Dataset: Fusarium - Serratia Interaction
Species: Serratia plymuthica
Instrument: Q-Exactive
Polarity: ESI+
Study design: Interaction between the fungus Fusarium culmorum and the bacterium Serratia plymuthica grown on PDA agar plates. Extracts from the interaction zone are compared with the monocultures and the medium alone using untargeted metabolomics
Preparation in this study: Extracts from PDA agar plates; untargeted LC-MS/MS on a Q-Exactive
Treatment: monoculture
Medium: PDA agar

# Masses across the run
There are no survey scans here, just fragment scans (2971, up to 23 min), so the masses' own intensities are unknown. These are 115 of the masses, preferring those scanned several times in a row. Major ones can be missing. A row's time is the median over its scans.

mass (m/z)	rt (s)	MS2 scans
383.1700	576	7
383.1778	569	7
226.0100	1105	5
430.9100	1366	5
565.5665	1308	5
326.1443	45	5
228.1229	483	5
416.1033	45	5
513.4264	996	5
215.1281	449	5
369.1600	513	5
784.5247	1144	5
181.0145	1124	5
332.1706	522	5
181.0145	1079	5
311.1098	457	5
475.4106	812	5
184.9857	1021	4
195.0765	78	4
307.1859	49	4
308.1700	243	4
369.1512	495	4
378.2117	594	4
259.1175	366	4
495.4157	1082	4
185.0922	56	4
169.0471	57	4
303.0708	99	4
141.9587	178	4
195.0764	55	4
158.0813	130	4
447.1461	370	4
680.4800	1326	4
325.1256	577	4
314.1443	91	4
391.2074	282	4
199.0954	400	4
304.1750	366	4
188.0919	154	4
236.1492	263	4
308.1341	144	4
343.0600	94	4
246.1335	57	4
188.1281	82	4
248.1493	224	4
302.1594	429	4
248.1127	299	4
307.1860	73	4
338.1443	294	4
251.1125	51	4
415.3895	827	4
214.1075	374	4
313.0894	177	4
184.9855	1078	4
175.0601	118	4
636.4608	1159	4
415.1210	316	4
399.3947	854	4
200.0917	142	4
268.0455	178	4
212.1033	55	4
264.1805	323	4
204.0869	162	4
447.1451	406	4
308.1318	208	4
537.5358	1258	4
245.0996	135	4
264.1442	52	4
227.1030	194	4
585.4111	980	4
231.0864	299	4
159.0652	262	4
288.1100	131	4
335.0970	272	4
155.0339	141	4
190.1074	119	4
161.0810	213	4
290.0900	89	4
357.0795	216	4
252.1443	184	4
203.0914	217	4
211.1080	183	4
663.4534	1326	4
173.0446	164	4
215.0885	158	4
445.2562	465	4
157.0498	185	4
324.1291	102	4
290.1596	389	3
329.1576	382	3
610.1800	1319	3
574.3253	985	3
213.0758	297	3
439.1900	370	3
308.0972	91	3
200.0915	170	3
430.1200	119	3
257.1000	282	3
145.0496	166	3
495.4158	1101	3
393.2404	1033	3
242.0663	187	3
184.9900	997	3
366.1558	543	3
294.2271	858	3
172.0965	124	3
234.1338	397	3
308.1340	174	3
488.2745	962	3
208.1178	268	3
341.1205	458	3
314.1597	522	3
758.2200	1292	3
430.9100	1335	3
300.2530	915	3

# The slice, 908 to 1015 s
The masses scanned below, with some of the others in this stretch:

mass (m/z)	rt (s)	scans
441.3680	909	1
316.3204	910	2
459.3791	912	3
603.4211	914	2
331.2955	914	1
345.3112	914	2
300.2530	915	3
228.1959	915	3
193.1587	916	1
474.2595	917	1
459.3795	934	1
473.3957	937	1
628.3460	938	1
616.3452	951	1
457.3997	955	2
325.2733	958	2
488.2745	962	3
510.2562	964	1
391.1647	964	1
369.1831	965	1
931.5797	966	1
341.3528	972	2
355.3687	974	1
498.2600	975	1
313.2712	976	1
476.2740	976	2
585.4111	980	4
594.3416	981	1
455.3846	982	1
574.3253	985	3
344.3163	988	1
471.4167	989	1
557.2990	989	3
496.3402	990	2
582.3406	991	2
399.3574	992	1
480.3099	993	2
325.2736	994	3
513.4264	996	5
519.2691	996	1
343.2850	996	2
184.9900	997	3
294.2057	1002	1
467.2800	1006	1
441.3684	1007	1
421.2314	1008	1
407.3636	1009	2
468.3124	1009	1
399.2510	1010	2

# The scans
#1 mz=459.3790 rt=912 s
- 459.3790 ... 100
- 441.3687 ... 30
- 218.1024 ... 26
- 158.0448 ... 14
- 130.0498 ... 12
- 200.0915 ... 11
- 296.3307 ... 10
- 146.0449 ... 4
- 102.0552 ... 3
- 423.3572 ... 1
C25H51N2O5+; most likely C25H50N2O5 as [M+H]+. No structure assigned. Confidence 0.93.
Fragment ions: 459.3790 C25H51N2O5+ precursor; 441.3687 C25H49N2O4+ (H2O lost); 423.3572 C25H47N2O3+ (2 H2O lost); 296.3307 C20H42N+ (C5H9NO5 lost); 218.1024 C9H16NO5+; 200.0915 C9H14NO4+; 158.0448 C6H8NO4+; 146.0449 C5H8NO4+; 130.0498 C5H8NO3+; 102.0552 C4H8NO2+

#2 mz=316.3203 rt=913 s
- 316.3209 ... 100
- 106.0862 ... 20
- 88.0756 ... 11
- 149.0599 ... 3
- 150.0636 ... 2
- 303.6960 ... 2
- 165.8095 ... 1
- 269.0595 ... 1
The ion is C19H42NO2+. Confidence 0.99.

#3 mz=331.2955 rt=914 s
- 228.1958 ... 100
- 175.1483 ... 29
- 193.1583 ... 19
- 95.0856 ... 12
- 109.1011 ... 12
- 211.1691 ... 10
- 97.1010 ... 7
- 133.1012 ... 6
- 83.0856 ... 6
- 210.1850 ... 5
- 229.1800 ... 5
Fragments with one fitting formula: 109.1011 C8H13+, 97.1010 C7H13+, 95.0856 C7H11+, 83.0856 C6H11+. Formula candidates: C18H39N2O3+ 0.31.

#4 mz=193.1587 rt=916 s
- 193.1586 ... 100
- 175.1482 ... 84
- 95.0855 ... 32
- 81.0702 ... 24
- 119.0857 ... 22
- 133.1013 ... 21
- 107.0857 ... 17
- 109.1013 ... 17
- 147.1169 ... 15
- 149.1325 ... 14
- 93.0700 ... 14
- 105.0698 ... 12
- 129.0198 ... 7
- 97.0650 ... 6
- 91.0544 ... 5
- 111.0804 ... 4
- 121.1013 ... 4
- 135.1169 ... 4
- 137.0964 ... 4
The ion is C13H21O+. Possibly formed in the source. Confidence 1.00.
Fragment ions: 193.1586 C13H21O+ precursor; 175.1482 C13H19+ (H2O lost); 149.1325 C11H17+ (C2H4O lost); 147.1169 C11H15+ (C2H6O lost); 137.0964 C9H13O+ (C4H8 lost); 135.1169 C10H15+ (C3H6O lost); 133.1013 C10H13+ (C3H8O lost); 121.1013 C9H13+ (C4H8O lost); 119.0857 C9H11+ (C4H10O lost); 111.0804 C7H11O+ (C6H10 lost); 109.1013 C8H13+ (C5H8O lost); 107.0857 C8H11+ (C5H10O lost); 105.0698 C8H9+ (C5H12O lost); 97.0650 C6H9O+ (C7H12 lost); 95.0855 C7H11+ (C6H10O lost); 93.0700 C7H9+ (C6H12O lost); 91.0544 C7H7+ (C6H14O lost); 81.0702 C6H9+ (C7H12O lost)

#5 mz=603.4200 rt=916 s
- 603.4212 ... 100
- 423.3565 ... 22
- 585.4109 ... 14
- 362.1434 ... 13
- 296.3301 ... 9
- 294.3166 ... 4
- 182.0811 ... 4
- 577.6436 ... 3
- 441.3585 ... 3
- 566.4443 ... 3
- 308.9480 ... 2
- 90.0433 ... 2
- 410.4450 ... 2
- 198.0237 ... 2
Neutral losses: H2O to 585.4109, C6H12O6 to 423.3565.

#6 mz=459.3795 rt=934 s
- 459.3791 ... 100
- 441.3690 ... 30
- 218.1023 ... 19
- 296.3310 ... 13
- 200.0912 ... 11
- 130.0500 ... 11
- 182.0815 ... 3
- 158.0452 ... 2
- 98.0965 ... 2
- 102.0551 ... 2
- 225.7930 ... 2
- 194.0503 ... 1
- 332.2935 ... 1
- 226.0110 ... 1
C25H51N2O5+; most likely C25H50N2O5 as [M+H]+. No structure assigned. Confidence 0.92. Likely class: Carboxylic acids and derivatives.
Fragment ions: 459.3791 C25H51N2O5+ precursor; 441.3690 C25H49N2O4+ (H2O lost); 332.2935 C22H38NO+; 296.3310 C20H42N+ (C5H9NO5 lost); 218.1023 C9H16NO5+; 200.0912 C9H14NO4+; 182.0815 C9H12NO3+; 158.0452 C6H8NO4+; 130.0500 C5H8NO3+; 102.0551 C4H8NO2+; 98.0965 C6H12N+

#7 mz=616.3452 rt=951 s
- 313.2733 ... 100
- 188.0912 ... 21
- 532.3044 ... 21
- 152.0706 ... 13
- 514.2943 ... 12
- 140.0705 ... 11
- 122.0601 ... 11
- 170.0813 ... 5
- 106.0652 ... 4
C27H55NO12P+; most likely C27H54NO12P as [M+H]+. No structure assigned. Confidence 0.88.
Structure candidates for C27H54NO12P [M+H]+, most likely first: CCCCCCCCCCCCCCCC(=O)OCC(O)COP(=O)(O)OCCNCC1(O)OCC(O)C(O)C1O (0.41); CCCCCCCCCCCCCCCC(=O)OC(CO)COP(=O)(O)OCCNCC1(O)OCC(O)C(O)C1O (0.13); something else (0.46)
Fragment ions: 532.3044 C26H47NO8P+; 514.2943 C26H45NO7P+; 313.2733 C19H37O3+; 188.0912 C8H14NO4+; 170.0813 C8H12NO3+; 152.0706 C8H10NO2+; 140.0705 C7H10NO2+; 122.0601 C7H8NO+; 106.0652 C7H8N+

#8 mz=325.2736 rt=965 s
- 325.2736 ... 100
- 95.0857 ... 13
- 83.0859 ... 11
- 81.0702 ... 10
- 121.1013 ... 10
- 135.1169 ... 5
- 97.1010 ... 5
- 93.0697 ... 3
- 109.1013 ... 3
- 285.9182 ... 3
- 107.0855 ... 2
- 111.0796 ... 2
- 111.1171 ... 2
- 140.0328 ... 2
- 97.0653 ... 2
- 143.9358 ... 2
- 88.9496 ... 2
The ion is C20H37O3+. Confidence 0.99.
Fragment ions: 325.2736 C20H37O3+ precursor; 135.1169 C10H15+ (C10H22O3 lost); 121.1013 C9H13+; 111.1171 C8H15+; 111.0796 C7H11O+; 109.1013 C8H13+; 107.0855 C8H11+; 97.1010 C7H13+; 97.0653 C6H9O+; 95.0857 C7H11+; 93.0697 C7H9+; 83.0859 C6H11+; 81.0702 C6H9+

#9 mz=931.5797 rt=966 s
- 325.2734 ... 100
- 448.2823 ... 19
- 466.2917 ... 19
The ion is C44H89N2O14P2+. Confidence 0.96.
Fragment ions: 466.2917 C22H45NO7P+; 325.2734 C20H37O3+

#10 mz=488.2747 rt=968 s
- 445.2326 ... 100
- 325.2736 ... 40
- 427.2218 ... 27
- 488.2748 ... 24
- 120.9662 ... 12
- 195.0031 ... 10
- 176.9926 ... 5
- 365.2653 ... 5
C22H44NNaO7P+; most likely C22H44NO7P as [M+Na]+. No structure assigned. Confidence 0.99. Likely class: Glycerophospholipids.
Fragment ions: 488.2748 C22H44NNaO7P+ precursor; 445.2326 C20H39NaO7P+ (C2H5N lost); 427.2218 C20H37NaO6P+ (C2H7NO lost); 365.2653 C20H38NaO4+ (C2H6NO3P lost); 325.2736 C20H37O3+ (C2H7NNaO4P lost); 195.0031 C3H9NaO6P+; 176.9926 C3H7NaO5P+

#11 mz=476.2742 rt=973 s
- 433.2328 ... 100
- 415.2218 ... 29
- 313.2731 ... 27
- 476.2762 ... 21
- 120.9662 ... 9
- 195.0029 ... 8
[M+Na]+ of LPE 16:0, C21H44NO7P; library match, given at the level the spectrum supports. The spectrum gives chain length, not branching or attachment site.
Fragment ions: 476.2762 C21H44NNaO7P+ precursor; 433.2328 C19H39NaO7P+ (C2H5N lost); 415.2218 C19H37NaO6P+ (C2H7NO lost); 313.2731 C19H37O3+ (C2H7NNaO4P lost); 195.0029 C3H9NaO6P+

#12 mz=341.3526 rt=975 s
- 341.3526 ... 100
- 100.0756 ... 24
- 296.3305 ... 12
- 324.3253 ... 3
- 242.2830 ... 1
The ion is C21H45N2O+. Confidence 0.98.
Fragment ions: 341.3526 C21H45N2O+ precursor; 324.3253 C21H42NO+ (NH3 lost); 296.3305 C20H42N+ (CH3NO lost); 242.2830 C16H36N+ (C5H9NO lost); 100.0756 C5H10NO+

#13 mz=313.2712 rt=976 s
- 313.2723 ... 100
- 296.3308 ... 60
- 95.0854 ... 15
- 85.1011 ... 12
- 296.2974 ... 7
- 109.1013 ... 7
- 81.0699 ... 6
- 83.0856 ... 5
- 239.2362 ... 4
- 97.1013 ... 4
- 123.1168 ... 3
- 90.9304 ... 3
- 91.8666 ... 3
Fragments with one fitting formula: 109.1013 C8H13+, 97.1013 C7H13+, 95.0854 C7H11+, 85.1011 C6H13+, 83.0856 C6H11+, 81.0699 C6H9+.

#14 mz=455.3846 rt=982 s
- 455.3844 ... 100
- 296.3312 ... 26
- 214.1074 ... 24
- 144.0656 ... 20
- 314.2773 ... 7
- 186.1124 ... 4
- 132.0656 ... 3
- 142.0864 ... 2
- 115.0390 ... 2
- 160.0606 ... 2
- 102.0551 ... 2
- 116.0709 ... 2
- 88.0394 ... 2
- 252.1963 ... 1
Tentative composition C26H51N2O4+. Confidence 0.55.
Fragment ions: 455.3844 C26H51N2O4+ precursor; 296.3312 C20H42N+ (C6H9NO4 lost); 252.1963 C15H26NO2+; 214.1074 C10H16NO4+; 186.1124 C9H16NO3+; 160.0606 C6H10NO4+; 144.0656 C6H10NO3+; 142.0864 C7H12NO2+; 132.0656 C5H10NO3+; 116.0709 C5H10NO2+; 115.0390 C5H7O3+; 102.0551 C4H8NO2+; 88.0394 C3H6NO2+

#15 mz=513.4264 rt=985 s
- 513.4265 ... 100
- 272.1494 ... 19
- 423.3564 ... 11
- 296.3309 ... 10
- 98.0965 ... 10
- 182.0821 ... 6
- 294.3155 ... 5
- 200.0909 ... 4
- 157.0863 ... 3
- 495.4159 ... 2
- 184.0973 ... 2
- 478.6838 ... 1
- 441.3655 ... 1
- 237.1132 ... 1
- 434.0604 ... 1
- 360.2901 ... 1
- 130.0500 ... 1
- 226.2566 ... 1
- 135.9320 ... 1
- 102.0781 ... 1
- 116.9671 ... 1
C29H57N2O5+; most likely C29H56N2O5 as [M+H]+. No structure assigned. Confidence 0.84.
Fragment ions: 513.4265 C29H57N2O5+ precursor; 495.4159 C29H55N2O4+ (H2O lost); 423.3564 C25H47N2O3+ (C4H10O2 lost); 296.3309 C20H42N+; 294.3155 C20H40N+; 272.1494 C13H22NO5+; 237.1132 C13H17O4+; 200.0909 C9H14NO4+; 184.0973 C9H14NO3+; 182.0821 C9H12NO3+; 157.0863 C8H13O3+; 130.0500 C5H8NO3+; 98.0965 C6H12N+

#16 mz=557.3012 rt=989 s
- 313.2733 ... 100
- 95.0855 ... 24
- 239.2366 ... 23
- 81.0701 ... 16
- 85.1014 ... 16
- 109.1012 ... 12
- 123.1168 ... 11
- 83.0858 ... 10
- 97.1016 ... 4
C25H49O11S+; most likely C25H48O11S as [M+H]+. No structure assigned. Confidence 0.95.
Fragment ions: 313.2733 C19H37O3+; 239.2366 C16H31O+; 123.1168 C9H15+; 109.1012 C8H13+; 97.1016 C7H13+; 95.0855 C7H11+; 85.1014 C6H13+; 83.0858 C6H11+; 81.0701 C6H9+

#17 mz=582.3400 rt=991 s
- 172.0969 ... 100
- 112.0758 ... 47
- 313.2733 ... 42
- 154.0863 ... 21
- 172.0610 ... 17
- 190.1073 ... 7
The ion is C27H53NO10P+. Confidence 0.96.
Fragment ions: 313.2733 C19H37O3+; 190.1073 C8H16NO4+; 172.0969 C8H14NO3+; 172.0610 C7H10NO4+; 154.0863 C8H12NO2+; 112.0758 C6H10NO+

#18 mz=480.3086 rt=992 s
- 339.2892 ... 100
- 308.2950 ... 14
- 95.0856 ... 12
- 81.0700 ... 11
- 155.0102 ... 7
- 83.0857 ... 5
Fragments are those of a lysophosphatidylethanolamine. Mass fits LPE 18:1, C23H46NO7P, as [M+H]+. Double-bond position and branching are not determined.
Fragment ions: 339.2892 C21H39O3+ (C2H8NO4P lost); 308.2950 C20H38NO+ (C3H9O6P lost); 155.0102 C3H8O5P+; 95.0856 C7H11+; 83.0857 C6H11+; 81.0700 C6H9+

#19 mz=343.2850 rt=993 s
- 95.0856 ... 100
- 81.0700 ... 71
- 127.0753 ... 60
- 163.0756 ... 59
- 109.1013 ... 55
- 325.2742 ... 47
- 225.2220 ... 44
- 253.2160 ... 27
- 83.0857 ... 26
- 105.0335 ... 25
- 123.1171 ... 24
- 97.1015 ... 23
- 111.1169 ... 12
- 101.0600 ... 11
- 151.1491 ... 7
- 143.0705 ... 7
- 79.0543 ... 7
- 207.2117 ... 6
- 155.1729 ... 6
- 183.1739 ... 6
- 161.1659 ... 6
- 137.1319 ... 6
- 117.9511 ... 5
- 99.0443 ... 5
C20H39O4+; most likely C20H38O4 as [M+H]+. No structure assigned. Confidence 0.75.
Fragment ions: 325.2742 C20H37O3+ (H2O lost); 253.2160 C16H29O2+ (C4H10O2 lost); 225.2220 C15H29O+ (C5H10O3 lost); 207.2117 C15H27+ (C5H12O4 lost); 183.1739 C12H23O+ (C8H16O3 lost); 151.1491 C11H19+ (C9H20O4 lost); 143.0705 C7H11O3+; 137.1319 C10H17+; 127.0753 C7H11O2+; 123.1171 C9H15+; 111.1169 C8H15+; 109.1013 C8H13+; 105.0335 C7H5O+; 101.0600 C5H9O2+; 99.0443 C5H7O2+; 97.1015 C7H13+; 95.0856 C7H11+; 83.0857 C6H11+; 81.0700 C6H9+; 79.0543 C6H7+

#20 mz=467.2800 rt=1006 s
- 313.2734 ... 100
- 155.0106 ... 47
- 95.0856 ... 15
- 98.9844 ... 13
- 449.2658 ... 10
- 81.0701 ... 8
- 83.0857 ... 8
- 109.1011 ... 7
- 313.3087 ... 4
Tentative composition C22H44O8P+. Confidence 0.68.
Fragment ions: 449.2658 C22H42O7P+ (H2O lost); 313.3087 C20H41O2+ (C2H3O6P lost); 313.2734 C19H37O3+ (C3H7O5P lost); 155.0106 C3H8O5P+; 109.1011 C8H13+; 98.9844 H4O4P+; 95.0856 C7H11+; 83.0857 C6H11+; 81.0701 C6H9+

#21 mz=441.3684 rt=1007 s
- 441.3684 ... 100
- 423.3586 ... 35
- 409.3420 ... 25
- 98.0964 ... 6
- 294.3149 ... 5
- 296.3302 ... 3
Tentative composition C25H49N2O4+. Confidence 0.71.
Fragment ions: 441.3684 C25H49N2O4+ precursor; 423.3586 C25H47N2O3+ (H2O lost); 409.3420 C24H45N2O3+ (CH4O lost); 296.3302 C20H42N+ (C5H7NO4 lost); 294.3149 C20H40N+ (C5H9NO4 lost); 98.0964 C6H12N+

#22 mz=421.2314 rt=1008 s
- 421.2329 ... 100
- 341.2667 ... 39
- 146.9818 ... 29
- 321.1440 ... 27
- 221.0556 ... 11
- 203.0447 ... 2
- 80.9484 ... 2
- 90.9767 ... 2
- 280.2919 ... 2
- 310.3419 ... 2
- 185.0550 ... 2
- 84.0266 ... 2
[M+Na]+ of C18H39O7P, probably Tri(butoxyethyl)phosphate, CCCCOCCOP(=O)(OCCOCCCC)OCCOCCCC. Confidence 0.87.
Structure candidates for C18H39O7P [M+Na]+, most likely first: Tri(butoxyethyl)phosphate, CCCCOCCOP(=O)(OCCOCCCC)OCCOCCCC (0.87); something else (0.13)
Fragment ions: 421.2329 C18H39NaO7P+ precursor; 341.2667 C18H38NaO4+ (HPO3 lost); 321.1440 C12H27NaO6P+ (C6H12O lost); 221.0556 C6H15NaO5P+; 203.0447 C6H13NaO4P+; 146.9818 C2H5NaO4P+

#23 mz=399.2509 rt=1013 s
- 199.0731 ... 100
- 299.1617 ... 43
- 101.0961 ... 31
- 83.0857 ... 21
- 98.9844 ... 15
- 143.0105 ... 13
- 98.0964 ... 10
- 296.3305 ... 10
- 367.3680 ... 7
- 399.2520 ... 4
Elutes with scan 22, and the two masses fit one molecule, C18H39O7P, as [M+Na]+ there and [M+H]+ here. Tri(butoxyethyl)phosphate, C18H39O7P, [M+H]+, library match (level 2). SMILES CCCCOCCOP(=O)(OCCOCCCC)OCCOCCCC.
Fragment ions: 399.2520 C18H40O7P+ precursor; 299.1617 C12H28O6P+ (C6H12O lost); 199.0731 C6H16O5P+; 143.0105 C2H8O5P+; 101.0961 C6H13O+; 98.9844 H4O4P+; 83.0857 C6H11+

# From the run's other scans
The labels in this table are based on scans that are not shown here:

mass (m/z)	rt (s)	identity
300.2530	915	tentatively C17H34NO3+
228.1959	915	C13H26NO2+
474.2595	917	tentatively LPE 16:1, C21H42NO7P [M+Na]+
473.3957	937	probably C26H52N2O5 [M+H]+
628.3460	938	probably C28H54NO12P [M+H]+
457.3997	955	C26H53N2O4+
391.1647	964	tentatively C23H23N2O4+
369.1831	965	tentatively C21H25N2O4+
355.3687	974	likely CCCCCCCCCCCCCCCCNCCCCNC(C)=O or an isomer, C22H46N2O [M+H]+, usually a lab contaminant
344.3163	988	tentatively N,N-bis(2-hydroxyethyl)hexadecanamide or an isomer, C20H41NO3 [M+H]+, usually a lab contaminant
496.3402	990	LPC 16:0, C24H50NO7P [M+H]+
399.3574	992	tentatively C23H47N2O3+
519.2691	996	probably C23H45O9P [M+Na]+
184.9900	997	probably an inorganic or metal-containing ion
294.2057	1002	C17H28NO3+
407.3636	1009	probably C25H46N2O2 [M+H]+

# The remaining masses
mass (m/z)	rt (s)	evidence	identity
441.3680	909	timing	probably [M+H-H2O]+ of the molecule that gives 459.3791 (C25H50N2O5)
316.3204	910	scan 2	C19H42NO2+
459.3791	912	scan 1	probably C25H50N2O5 [M+H]+
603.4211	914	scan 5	no label
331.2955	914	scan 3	no label
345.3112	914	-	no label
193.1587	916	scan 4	C13H21O+
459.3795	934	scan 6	probably C25H50N2O5 [M+H]+
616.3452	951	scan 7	probably C27H54NO12P [M+H]+
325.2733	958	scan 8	C20H37O3+
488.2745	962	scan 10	probably C22H44NO7P [M+Na]+
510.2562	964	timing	probably [M+2Na-H]+ of the molecule that gives 488.2745 (C22H44NO7P)
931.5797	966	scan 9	C44H89N2O14P2+
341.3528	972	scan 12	C21H45N2O+
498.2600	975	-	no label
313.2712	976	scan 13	no label
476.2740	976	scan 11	putatively LPE 16:0, C21H44NO7P [M+Na]+
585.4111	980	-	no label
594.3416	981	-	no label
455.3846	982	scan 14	tentatively C26H51N2O4+
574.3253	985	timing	probably [M+NH4]+ of the molecule that gives 557.2990 (C25H48O11S)
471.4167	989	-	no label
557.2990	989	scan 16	probably C25H48O11S [M+H]+
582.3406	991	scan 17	C27H53NO10P+
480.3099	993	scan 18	LPE 18:1, C23H46NO7P [M+H]+
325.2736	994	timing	probably [M+H-H2O]+ of the molecule that gives 343.2850 (C20H38O4)
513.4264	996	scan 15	probably C29H56N2O5 [M+H]+
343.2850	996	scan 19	probably C20H38O4 [M+H]+
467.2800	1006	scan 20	tentatively C22H44O8P+
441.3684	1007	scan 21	tentatively C25H49N2O4+
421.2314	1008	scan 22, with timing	probably [M+Na]+ of the molecule that gives 399.2510 (putatively Tri(butoxyethyl)phosphate), usually a lab contaminant
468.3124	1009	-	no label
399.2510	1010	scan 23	putatively Tri(butoxyethyl)phosphate, C18H39O7P [M+H]+, usually a lab contaminant

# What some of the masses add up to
- At 912 s, 2 masses probably come from one molecule, C25H50N2O5: 459.3791 [M+H]+ and 441.3680 [M+H-H2O]+.
- At 962 s, 2 masses probably come from one molecule, C22H44NO7P: 488.2745 [M+Na]+ and 510.2562 [M+2Na-H]+.
- At 989 s, 2 masses probably come from one molecule, C25H48O11S: 557.2990 [M+H]+ and 574.3253 [M+NH4]+.
- At 996 s, 2 masses probably come from one molecule, C20H38O4: 343.2850 [M+H]+ and 325.2736 [M+H-H2O]+.
- At 1010 s, 2 masses probably come from one molecule, putatively Tri(butoxyethyl)phosphate (C18H39O7P), usually a lab contaminant: 399.2510 [M+H]+ and 421.2314 [M+Na]+.